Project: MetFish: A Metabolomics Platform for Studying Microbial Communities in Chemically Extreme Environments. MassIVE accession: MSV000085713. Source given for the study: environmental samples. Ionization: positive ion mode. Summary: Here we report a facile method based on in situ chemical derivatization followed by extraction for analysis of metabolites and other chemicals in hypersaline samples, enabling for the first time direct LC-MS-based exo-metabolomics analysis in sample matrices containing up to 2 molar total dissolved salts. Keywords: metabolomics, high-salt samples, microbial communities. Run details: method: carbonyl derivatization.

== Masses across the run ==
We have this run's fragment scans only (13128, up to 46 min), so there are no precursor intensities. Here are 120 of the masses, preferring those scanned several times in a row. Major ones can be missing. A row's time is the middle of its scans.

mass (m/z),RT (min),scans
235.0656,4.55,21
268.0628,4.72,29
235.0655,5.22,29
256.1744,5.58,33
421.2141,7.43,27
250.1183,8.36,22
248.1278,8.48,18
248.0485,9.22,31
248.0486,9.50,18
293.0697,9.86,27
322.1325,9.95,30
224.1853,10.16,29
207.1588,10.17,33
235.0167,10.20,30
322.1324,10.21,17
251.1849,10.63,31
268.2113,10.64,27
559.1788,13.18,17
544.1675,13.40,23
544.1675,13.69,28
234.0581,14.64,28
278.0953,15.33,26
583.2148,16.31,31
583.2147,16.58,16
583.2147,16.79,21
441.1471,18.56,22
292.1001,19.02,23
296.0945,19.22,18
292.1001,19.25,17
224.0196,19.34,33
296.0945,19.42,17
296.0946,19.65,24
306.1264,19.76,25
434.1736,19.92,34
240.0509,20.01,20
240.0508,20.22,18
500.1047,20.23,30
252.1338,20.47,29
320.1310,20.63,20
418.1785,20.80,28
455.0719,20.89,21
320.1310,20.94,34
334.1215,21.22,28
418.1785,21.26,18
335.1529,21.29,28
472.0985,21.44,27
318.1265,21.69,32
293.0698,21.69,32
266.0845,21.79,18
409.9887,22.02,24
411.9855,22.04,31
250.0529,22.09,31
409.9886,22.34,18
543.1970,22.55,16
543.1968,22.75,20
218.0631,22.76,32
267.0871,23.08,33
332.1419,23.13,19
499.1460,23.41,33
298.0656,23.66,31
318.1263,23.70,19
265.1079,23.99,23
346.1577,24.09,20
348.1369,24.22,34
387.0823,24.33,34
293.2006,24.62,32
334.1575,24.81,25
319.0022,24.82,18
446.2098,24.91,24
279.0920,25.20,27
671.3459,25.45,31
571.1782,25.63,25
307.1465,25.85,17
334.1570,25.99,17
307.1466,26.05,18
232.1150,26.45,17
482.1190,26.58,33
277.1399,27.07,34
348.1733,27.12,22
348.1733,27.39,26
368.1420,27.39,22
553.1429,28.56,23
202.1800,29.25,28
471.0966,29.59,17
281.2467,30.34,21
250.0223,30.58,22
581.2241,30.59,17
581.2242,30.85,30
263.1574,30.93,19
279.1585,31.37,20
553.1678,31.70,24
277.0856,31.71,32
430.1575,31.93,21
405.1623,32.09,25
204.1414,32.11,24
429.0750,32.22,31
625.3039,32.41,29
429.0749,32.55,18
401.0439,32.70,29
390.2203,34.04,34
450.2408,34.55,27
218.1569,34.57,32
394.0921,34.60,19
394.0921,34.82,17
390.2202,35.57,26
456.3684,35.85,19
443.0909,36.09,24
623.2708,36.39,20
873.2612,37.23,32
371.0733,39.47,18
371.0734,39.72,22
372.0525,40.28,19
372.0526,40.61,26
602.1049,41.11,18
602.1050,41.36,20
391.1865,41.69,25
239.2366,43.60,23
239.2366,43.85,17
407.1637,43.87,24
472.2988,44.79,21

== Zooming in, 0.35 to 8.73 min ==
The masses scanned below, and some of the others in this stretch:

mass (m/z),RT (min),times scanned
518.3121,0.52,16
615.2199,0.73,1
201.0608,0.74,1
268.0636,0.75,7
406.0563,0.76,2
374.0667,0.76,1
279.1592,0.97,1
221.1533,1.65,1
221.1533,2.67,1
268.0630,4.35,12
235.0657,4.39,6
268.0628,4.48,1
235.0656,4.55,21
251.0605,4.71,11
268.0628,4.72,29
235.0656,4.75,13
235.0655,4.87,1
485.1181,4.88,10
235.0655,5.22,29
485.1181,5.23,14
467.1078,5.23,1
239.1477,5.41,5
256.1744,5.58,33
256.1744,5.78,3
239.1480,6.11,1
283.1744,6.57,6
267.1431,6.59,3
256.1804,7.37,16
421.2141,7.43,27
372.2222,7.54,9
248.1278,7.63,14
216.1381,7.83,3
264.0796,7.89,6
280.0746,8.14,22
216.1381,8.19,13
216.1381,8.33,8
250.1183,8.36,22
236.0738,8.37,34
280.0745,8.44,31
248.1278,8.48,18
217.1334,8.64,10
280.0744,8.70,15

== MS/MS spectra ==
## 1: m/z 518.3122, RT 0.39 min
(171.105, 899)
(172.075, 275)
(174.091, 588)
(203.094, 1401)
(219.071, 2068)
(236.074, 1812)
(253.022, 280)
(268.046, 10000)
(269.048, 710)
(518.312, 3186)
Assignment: Ranked ion formulas (unconfirmed): C26H48NO7S+, score 0.10. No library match.

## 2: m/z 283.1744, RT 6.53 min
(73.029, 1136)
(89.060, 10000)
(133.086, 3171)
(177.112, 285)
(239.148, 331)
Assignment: Neutral formula C12H26O7 ([M+H]+); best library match Hexaethylene glycol, SMILES OCCOCCOCCOCCOCCOCCO. Stereochemistry is not determined. Class: Organic oxygen compounds > Organooxygen compounds.
Peak assignments: m/z 239.148 C10H23O6+ loss of C2H4O; m/z 177.112 C8H17O4+ from *CCOCCOCCOCCO; m/z 133.086 C6H13O3+ from *CCOCCOCCO; m/z 89.060 C4H9O2+ from *CCOCCO

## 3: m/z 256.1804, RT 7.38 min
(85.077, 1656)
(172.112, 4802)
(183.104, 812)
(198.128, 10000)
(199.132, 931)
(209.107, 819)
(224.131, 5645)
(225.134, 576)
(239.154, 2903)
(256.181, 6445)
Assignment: Likely formula C16H21N3 ([M+H]+, ion C16H22N3+). Estimated probability 0.87.
Peak assignments: m/z 256.181 precursor; m/z 239.154 C16H19N2+ loss of NH3; m/z 198.128 C14H16N+ loss of C2H6N2; m/z 172.112 C12H14N+ loss of C4H8N2; m/z 85.077 C4H9N2+

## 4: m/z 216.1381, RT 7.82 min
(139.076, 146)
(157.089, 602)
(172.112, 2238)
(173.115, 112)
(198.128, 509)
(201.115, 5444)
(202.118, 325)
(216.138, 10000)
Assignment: Likely formula C14H17NO ([M+H]+, ion C14H18NO+). Estimated probability 0.98.
Peak assignments: m/z 216.138 precursor; m/z 198.128 C14H16N+ loss of H2O; m/z 172.112 C12H14N+ loss of C2H4O

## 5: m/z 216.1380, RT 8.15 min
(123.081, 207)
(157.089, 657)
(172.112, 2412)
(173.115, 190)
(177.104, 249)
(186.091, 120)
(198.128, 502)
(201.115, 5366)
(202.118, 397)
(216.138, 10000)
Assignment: Likely formula C14H17NO ([M+H]+, ion C14H18NO+). Estimated probability 0.98.
Peak assignments: m/z 216.138 precursor; m/z 198.128 C14H16N+ loss of H2O; m/z 172.112 C12H14N+ loss of C2H4O

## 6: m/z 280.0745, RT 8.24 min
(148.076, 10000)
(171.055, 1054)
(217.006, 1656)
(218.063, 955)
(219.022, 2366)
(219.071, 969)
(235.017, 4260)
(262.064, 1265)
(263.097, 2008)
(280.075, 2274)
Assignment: Likely formula C12H13N3O3S ([M+H]+, ion C12H14N3O3S+). Estimated probability 0.96.
Peak assignments: m/z 280.075 precursor; m/z 262.064 C12H12N3O2S+ loss of H2O; m/z 235.017 C10H7N2O3S+ loss of C2H7N; m/z 219.022 C10H7N2O2S+ loss of C2H7NO; m/z 171.055 C10H7N2O+; m/z 148.076 C9H10NO+

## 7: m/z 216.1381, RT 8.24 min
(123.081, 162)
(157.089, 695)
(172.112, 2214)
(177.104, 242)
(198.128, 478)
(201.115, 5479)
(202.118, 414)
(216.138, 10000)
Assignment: Likely formula C14H17NO ([M+H]+, ion C14H18NO+). Estimated probability 0.98.
Peak assignments: m/z 216.138 precursor; m/z 198.128 C14H16N+ loss of H2O; m/z 172.112 C12H14N+ loss of C2H4O

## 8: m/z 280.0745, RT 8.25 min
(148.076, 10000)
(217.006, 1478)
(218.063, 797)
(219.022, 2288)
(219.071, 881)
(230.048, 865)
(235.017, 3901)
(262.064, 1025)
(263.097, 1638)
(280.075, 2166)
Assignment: Likely formula C12H13N3O3S ([M+H]+, ion C12H14N3O3S+). Estimated probability 0.96.
Peak assignments: m/z 280.075 precursor; m/z 262.064 C12H12N3O2S+ loss of H2O; m/z 235.017 C10H7N2O3S+ loss of C2H7N; m/z 219.022 C10H7N2O2S+ loss of C2H7NO; m/z 148.076 C9H10NO+

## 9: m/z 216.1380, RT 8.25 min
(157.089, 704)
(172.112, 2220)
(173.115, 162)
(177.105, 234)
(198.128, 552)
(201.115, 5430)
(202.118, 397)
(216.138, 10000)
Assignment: Likely formula C14H17NO ([M+H]+, ion C14H18NO+). Estimated probability 0.98.
Peak assignments: m/z 216.138 precursor; m/z 198.128 C14H16N+ loss of H2O; m/z 172.112 C12H14N+ loss of C2H4O

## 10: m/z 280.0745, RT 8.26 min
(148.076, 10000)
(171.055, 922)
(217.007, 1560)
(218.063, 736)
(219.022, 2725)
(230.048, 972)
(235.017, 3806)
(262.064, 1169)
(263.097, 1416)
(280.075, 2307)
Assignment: Likely formula C12H13N3O3S ([M+H]+, ion C12H14N3O3S+). Estimated probability 0.96.
Peak assignments: m/z 280.075 precursor; m/z 262.064 C12H12N3O2S+ loss of H2O; m/z 235.017 C10H7N2O3S+ loss of C2H7N; m/z 219.022 C10H7N2O2S+ loss of C2H7NO; m/z 171.055 C10H7N2O+; m/z 148.076 C9H10NO+

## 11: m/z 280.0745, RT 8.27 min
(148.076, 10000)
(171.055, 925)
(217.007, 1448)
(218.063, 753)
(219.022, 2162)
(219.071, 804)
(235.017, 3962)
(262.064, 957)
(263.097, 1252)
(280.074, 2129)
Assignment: Likely formula C12H13N3O3S ([M+H]+, ion C12H14N3O3S+). Estimated probability 0.96.
Peak assignments: m/z 280.074 precursor; m/z 262.064 C12H12N3O2S+ loss of H2O; m/z 235.017 C10H7N2O3S+ loss of C2H7N; m/z 219.022 C10H7N2O2S+ loss of C2H7NO; m/z 171.055 C10H7N2O+; m/z 148.076 C9H10NO+

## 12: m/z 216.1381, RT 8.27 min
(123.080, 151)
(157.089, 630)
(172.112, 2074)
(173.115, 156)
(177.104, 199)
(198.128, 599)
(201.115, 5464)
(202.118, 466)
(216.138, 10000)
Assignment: Likely formula C14H17NO ([M+H]+, ion C14H18NO+). Estimated probability 0.98.
Peak assignments: m/z 216.138 precursor; m/z 198.128 C14H16N+ loss of H2O; m/z 172.112 C12H14N+ loss of C2H4O

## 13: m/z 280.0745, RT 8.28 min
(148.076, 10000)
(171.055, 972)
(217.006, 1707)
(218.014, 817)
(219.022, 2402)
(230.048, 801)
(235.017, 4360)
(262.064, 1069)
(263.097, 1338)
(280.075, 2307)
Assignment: Likely formula C12H13N3O3S ([M+H]+, ion C12H14N3O3S+). Estimated probability 0.96.
Peak assignments: m/z 280.075 precursor; m/z 262.064 C12H12N3O2S+ loss of H2O; m/z 235.017 C10H7N2O3S+ loss of C2H7N; m/z 219.022 C10H7N2O2S+ loss of C2H7NO; m/z 171.055 C10H7N2O+; m/z 148.076 C9H10NO+

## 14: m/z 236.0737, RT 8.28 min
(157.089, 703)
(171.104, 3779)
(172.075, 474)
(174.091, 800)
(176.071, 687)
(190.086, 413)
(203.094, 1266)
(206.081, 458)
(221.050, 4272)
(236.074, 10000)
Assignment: Composition C12H14NO2S+; not identified further. Estimated probability 1.00. Class: Naphthalenes.
Peak assignments: m/z 190.086 C11H12NO2+ loss of CH2S; m/z 176.071 C10H10NO2+ loss of C2H4S; m/z 172.075 C11H10NO+ loss of CH4OS

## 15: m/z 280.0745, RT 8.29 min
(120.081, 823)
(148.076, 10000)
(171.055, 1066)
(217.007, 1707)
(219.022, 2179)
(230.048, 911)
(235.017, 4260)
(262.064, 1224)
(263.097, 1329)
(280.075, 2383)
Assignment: Likely formula C12H13N3O3S ([M+H]+, ion C12H14N3O3S+). Estimated probability 0.96.
Peak assignments: m/z 280.075 precursor; m/z 262.064 C12H12N3O2S+ loss of H2O; m/z 235.017 C10H7N2O3S+ loss of C2H7N; m/z 219.022 C10H7N2O2S+ loss of C2H7NO; m/z 171.055 C10H7N2O+; m/z 148.076 C9H10NO+; m/z 120.081 C8H10N+

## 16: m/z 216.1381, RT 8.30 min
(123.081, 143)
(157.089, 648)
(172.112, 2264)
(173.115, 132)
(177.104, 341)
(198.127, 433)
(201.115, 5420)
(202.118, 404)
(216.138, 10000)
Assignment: Likely formula C14H17NO ([M+H]+, ion C14H18NO+). Estimated probability 0.98.
Peak assignments: m/z 216.138 precursor; m/z 198.127 C14H16N+ loss of H2O; m/z 172.112 C12H14N+ loss of C2H4O

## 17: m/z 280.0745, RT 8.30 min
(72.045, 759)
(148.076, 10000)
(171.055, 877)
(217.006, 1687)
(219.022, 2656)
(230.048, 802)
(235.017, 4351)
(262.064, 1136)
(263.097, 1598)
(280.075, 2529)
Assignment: Likely formula C12H13N3O3S ([M+H]+, ion C12H14N3O3S+). Estimated probability 0.96.
Peak assignments: m/z 280.075 precursor; m/z 262.064 C12H12N3O2S+ loss of H2O; m/z 235.017 C10H7N2O3S+ loss of C2H7N; m/z 219.022 C10H7N2O2S+ loss of C2H7NO; m/z 171.055 C10H7N2O+; m/z 148.076 C9H10NO+; m/z 72.045 C3H6NO+

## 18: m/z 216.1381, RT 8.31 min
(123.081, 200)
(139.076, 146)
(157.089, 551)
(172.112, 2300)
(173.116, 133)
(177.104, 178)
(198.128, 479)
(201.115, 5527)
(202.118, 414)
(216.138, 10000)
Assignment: Likely formula C14H17NO ([M+H]+, ion C14H18NO+). Estimated probability 0.98.
Peak assignments: m/z 216.138 precursor; m/z 198.128 C14H16N+ loss of H2O; m/z 172.112 C12H14N+ loss of C2H4O

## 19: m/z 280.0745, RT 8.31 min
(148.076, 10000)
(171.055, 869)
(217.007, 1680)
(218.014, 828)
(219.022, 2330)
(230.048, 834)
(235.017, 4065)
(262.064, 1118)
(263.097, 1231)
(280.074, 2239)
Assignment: Likely formula C12H13N3O3S ([M+H]+, ion C12H14N3O3S+). Estimated probability 0.96.
Peak assignments: m/z 280.074 precursor; m/z 262.064 C12H12N3O2S+ loss of H2O; m/z 235.017 C10H7N2O3S+ loss of C2H7N; m/z 219.022 C10H7N2O2S+ loss of C2H7NO; m/z 171.055 C10H7N2O+; m/z 148.076 C9H10NO+

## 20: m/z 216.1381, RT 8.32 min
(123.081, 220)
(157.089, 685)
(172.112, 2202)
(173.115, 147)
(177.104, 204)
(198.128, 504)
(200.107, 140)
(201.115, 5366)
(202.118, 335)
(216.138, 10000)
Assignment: Likely formula C14H17NO ([M+H]+, ion C14H18NO+). Estimated probability 0.98.
Peak assignments: m/z 216.138 precursor; m/z 198.128 C14H16N+ loss of H2O; m/z 172.112 C12H14N+ loss of C2H4O; m/z 123.081 C8H11O+ loss of C6H7N

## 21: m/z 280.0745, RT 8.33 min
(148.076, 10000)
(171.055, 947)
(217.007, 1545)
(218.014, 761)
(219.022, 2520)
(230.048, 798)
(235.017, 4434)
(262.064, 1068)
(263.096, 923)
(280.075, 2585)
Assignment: Likely formula C12H13N3O3S ([M+H]+, ion C12H14N3O3S+). Estimated probability 0.96.
Peak assignments: m/z 280.075 precursor; m/z 262.064 C12H12N3O2S+ loss of H2O; m/z 235.017 C10H7N2O3S+ loss of C2H7N; m/z 219.022 C10H7N2O2S+ loss of C2H7NO; m/z 171.055 C10H7N2O+; m/z 148.076 C9H10NO+

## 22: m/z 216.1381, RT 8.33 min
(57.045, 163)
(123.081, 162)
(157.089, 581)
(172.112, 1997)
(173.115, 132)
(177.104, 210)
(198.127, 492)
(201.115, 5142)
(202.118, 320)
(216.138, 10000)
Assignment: Likely formula C14H17NO ([M+H]+, ion C14H18NO+). Estimated probability 0.98.
Peak assignments: m/z 216.138 precursor; m/z 198.127 C14H16N+ loss of H2O; m/z 172.112 C12H14N+ loss of C2H4O

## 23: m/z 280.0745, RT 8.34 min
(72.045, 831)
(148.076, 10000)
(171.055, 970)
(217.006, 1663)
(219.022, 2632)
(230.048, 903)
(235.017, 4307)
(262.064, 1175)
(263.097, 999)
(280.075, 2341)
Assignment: Likely formula C12H13N3O3S ([M+H]+, ion C12H14N3O3S+). Estimated probability 0.96.
Peak assignments: m/z 280.075 precursor; m/z 262.064 C12H12N3O2S+ loss of H2O; m/z 235.017 C10H7N2O3S+ loss of C2H7N; m/z 219.022 C10H7N2O2S+ loss of C2H7NO; m/z 171.055 C10H7N2O+; m/z 148.076 C9H10NO+; m/z 72.045 C3H6NO+

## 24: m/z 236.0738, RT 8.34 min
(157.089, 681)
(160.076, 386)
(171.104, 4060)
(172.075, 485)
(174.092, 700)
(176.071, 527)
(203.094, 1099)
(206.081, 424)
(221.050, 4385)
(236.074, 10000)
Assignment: Composition C12H14NO2S+; not identified further. Estimated probability 1.00. Class: Naphthalenes.
Peak assignments: m/z 176.071 C10H10NO2+ loss of C2H4S; m/z 172.075 C11H10NO+ loss of CH4OS; m/z 160.076 C10H10NO+ loss of C2H4OS

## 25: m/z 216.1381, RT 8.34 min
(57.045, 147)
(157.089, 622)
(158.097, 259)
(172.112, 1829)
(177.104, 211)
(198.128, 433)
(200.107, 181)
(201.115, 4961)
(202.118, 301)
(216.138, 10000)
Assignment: Likely formula C14H17NO ([M+H]+, ion C14H18NO+). Estimated probability 0.98.
Peak assignments: m/z 216.138 precursor; m/z 198.128 C14H16N+ loss of H2O; m/z 172.112 C12H14N+ loss of C2H4O; m/z 158.097 C11H12N+ loss of C3H6O

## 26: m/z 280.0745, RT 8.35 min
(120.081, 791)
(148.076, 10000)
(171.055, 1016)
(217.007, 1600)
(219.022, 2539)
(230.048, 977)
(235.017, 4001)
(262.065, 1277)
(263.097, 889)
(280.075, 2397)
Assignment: Likely formula C12H13N3O3S ([M+H]+, ion C12H14N3O3S+). Estimated probability 0.96.
Peak assignments: m/z 280.075 precursor; m/z 262.065 C12H12N3O2S+ loss of H2O; m/z 235.017 C10H7N2O3S+ loss of C2H7N; m/z 219.022 C10H7N2O2S+ loss of C2H7NO; m/z 171.055 C10H7N2O+; m/z 148.076 C9H10NO+; m/z 120.081 C8H10N+

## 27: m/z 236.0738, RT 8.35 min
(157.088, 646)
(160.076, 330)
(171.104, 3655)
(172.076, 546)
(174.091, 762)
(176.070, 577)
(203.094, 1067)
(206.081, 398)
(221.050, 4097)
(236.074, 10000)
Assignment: Composition C12H14NO2S+; not identified further. Estimated probability 1.00. Class: Naphthalenes.
Peak assignments: m/z 176.070 C10H10NO2+ loss of C2H4S; m/z 172.076 C11H10NO+ loss of CH4OS; m/z 160.076 C10H10NO+ loss of C2H4OS

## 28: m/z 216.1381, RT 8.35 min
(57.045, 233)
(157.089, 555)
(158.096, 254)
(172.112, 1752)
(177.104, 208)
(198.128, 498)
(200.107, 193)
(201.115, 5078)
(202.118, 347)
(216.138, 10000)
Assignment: Likely formula C14H17NO ([M+H]+, ion C14H18NO+). Estimated probability 0.98.
Peak assignments: m/z 216.138 precursor; m/z 198.128 C14H16N+ loss of H2O; m/z 172.112 C12H14N+ loss of C2H4O; m/z 158.096 C11H12N+ loss of C3H6O

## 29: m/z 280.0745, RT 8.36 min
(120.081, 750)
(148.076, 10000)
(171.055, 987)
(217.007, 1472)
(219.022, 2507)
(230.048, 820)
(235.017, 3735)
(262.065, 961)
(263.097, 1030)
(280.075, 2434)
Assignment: Likely formula C12H13N3O3S ([M+H]+, ion C12H14N3O3S+). Estimated probability 0.96.
Peak assignments: m/z 280.075 precursor; m/z 262.065 C12H12N3O2S+ loss of H2O; m/z 235.017 C10H7N2O3S+ loss of C2H7N; m/z 219.022 C10H7N2O2S+ loss of C2H7NO; m/z 171.055 C10H7N2O+; m/z 148.076 C9H10NO+; m/z 120.081 C8H10N+

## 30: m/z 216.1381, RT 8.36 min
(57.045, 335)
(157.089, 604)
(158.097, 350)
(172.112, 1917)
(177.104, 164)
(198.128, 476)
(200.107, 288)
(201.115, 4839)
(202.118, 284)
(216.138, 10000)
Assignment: Likely formula C14H17NO ([M+H]+, ion C14H18NO+). Estimated probability 0.98.
Peak assignments: m/z 216.138 precursor; m/z 200.107 C13H14NO+ loss of CH4; m/z 198.128 C14H16N+ loss of H2O; m/z 172.112 C12H14N+ loss of C2H4O; m/z 158.097 C11H12N+ loss of C3H6O

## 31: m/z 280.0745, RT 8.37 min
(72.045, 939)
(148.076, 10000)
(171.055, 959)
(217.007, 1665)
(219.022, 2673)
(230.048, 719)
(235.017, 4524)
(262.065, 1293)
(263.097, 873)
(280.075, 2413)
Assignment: Likely formula C12H13N3O3S ([M+H]+, ion C12H14N3O3S+). Estimated probability 0.96.
Peak assignments: m/z 280.075 precursor; m/z 262.065 C12H12N3O2S+ loss of H2O; m/z 235.017 C10H7N2O3S+ loss of C2H7N; m/z 219.022 C10H7N2O2S+ loss of C2H7NO; m/z 171.055 C10H7N2O+; m/z 148.076 C9H10NO+; m/z 72.045 C3H6NO+

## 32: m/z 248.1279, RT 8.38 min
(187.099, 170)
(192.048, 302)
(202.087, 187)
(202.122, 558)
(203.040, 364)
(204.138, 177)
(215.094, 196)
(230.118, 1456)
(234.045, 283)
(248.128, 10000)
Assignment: Ion formula probably C14H18NO3+. Estimated probability 0.77.
Peak assignments: m/z 248.128 precursor; m/z 230.118 C14H16NO2+ loss of H2O; m/z 204.138 C13H18NO+ loss of CO2; m/z 202.122 C13H16NO+ loss of CH2O2; m/z 202.087 C12H12NO2+ loss of C2H6O

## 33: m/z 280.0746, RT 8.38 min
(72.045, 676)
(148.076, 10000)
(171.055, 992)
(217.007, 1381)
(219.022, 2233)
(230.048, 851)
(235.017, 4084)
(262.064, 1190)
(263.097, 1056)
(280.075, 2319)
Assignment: Likely formula C12H13N3O3S ([M+H]+, ion C12H14N3O3S+). Estimated probability 0.96.
Peak assignments: m/z 280.075 precursor; m/z 262.064 C12H12N3O2S+ loss of H2O; m/z 235.017 C10H7N2O3S+ loss of C2H7N; m/z 219.022 C10H7N2O2S+ loss of C2H7NO; m/z 171.055 C10H7N2O+; m/z 148.076 C9H10NO+; m/z 72.045 C3H6NO+

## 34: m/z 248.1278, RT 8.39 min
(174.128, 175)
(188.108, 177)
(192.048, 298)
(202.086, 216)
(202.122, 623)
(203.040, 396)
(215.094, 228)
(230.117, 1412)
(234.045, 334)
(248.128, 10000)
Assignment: Likely formula C14H17NO3 ([M+H]+, ion C14H18NO3+). Estimated probability 0.83.
Peak assignments: m/z 248.128 precursor; m/z 230.117 C14H16NO2+ loss of H2O; m/z 202.122 C13H16NO+ loss of CH2O2; m/z 202.086 C12H12NO2+ loss of C2H6O; m/z 188.108 C12H14NO+ loss of C2H4O2; m/z 174.128 C12H16N+ loss of C2H2O3
Chance of each structure for C14H17NO3 [M+H]+: CCC1(C)C(=O)OCc2c1cc1n(c2=O)CCC1 (in silico), p=0.08; 4-amino-5,6,7-triethyl-2-benzofuran-1,3-dione, CCc1c(N)c2c(c(CC)c1CC)C(=O)OC2=O, p=0.05; none of these, p=0.87

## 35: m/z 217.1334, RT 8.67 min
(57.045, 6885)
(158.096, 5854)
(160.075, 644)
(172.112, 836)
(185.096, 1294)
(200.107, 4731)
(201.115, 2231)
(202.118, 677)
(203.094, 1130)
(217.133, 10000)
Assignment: Likely formula C13H16N2O ([M+H]+, ion C13H17N2O+). Estimated probability 0.86.
Peak assignments: m/z 217.133 precursor; m/z 200.107 C13H14NO+ loss of NH3; m/z 172.112 C12H14N+ loss of CH3NO; m/z 160.075 C10H10NO+ loss of C3H7N; m/z 158.096 C11H12N+ loss of C2H5NO; m/z 57.045 C2H5N2+

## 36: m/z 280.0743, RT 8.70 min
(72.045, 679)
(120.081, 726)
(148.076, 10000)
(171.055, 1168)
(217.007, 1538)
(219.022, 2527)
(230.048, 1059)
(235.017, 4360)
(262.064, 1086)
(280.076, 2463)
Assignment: Likely formula C12H13N3O3S ([M+H]+, ion C12H14N3O3S+). Estimated probability 0.96.
Peak assignments: m/z 280.076 precursor; m/z 262.064 C12H12N3O2S+ loss of H2O; m/z 235.017 C10H7N2O3S+ loss of C2H7N; m/z 219.022 C10H7N2O2S+ loss of C2H7NO; m/z 171.055 C10H7N2O+; m/z 148.076 C9H10NO+; m/z 120.081 C8H10N+; m/z 72.045 C3H6NO+

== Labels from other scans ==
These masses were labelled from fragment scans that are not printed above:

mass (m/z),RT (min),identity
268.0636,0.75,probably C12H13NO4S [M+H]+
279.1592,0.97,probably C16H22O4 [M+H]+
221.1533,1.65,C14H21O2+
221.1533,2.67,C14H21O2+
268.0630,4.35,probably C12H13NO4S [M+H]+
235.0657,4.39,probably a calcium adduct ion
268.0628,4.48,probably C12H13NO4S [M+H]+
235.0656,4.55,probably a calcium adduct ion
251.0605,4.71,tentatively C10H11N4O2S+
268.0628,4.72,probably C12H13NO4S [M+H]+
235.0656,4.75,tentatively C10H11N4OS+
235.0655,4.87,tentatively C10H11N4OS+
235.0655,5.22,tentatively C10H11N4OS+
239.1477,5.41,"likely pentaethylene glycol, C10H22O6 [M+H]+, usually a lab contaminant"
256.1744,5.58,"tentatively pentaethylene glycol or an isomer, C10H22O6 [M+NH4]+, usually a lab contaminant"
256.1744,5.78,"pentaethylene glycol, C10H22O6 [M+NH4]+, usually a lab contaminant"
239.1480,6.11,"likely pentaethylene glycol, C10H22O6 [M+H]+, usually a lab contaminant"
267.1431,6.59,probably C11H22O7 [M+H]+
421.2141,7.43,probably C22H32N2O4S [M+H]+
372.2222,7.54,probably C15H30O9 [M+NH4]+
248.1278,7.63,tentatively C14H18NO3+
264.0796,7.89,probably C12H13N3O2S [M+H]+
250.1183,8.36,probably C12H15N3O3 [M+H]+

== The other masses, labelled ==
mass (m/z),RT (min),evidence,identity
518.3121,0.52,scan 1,unknown
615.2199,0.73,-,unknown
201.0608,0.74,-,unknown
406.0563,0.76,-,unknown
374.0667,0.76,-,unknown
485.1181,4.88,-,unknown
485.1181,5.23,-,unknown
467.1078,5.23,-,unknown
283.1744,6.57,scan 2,"putatively Hexaethylene glycol, C12H26O7 [M+H]+, usually a lab contaminant"
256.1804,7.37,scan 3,probably C16H21N3 [M+H]+
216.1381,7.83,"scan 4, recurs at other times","probably C14H17NO [M+H]+ (perhaps background, or a peak's tail)"
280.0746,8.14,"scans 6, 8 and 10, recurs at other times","probably C12H13N3O3S [M+H]+ (perhaps background, or a peak's tail)"
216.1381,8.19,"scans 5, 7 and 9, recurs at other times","probably C14H17NO [M+H]+ (perhaps background, or a peak's tail)"
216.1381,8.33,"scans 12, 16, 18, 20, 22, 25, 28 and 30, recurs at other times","probably C14H17NO [M+H]+ (perhaps background, or a peak's tail)"
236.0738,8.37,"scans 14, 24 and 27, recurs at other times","C12H14NO2S+ (perhaps background, or a peak's tail)"
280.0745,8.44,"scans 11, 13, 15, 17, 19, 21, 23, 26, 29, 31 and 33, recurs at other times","probably C12H13N3O3S [M+H]+ (perhaps background, or a peak's tail)"
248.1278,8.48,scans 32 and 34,probably C14H17NO3 [M+H]+
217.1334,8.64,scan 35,probably C13H16N2O [M+H]+
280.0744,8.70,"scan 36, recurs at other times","probably C12H13N3O3S [M+H]+ (perhaps background, or a peak's tail)"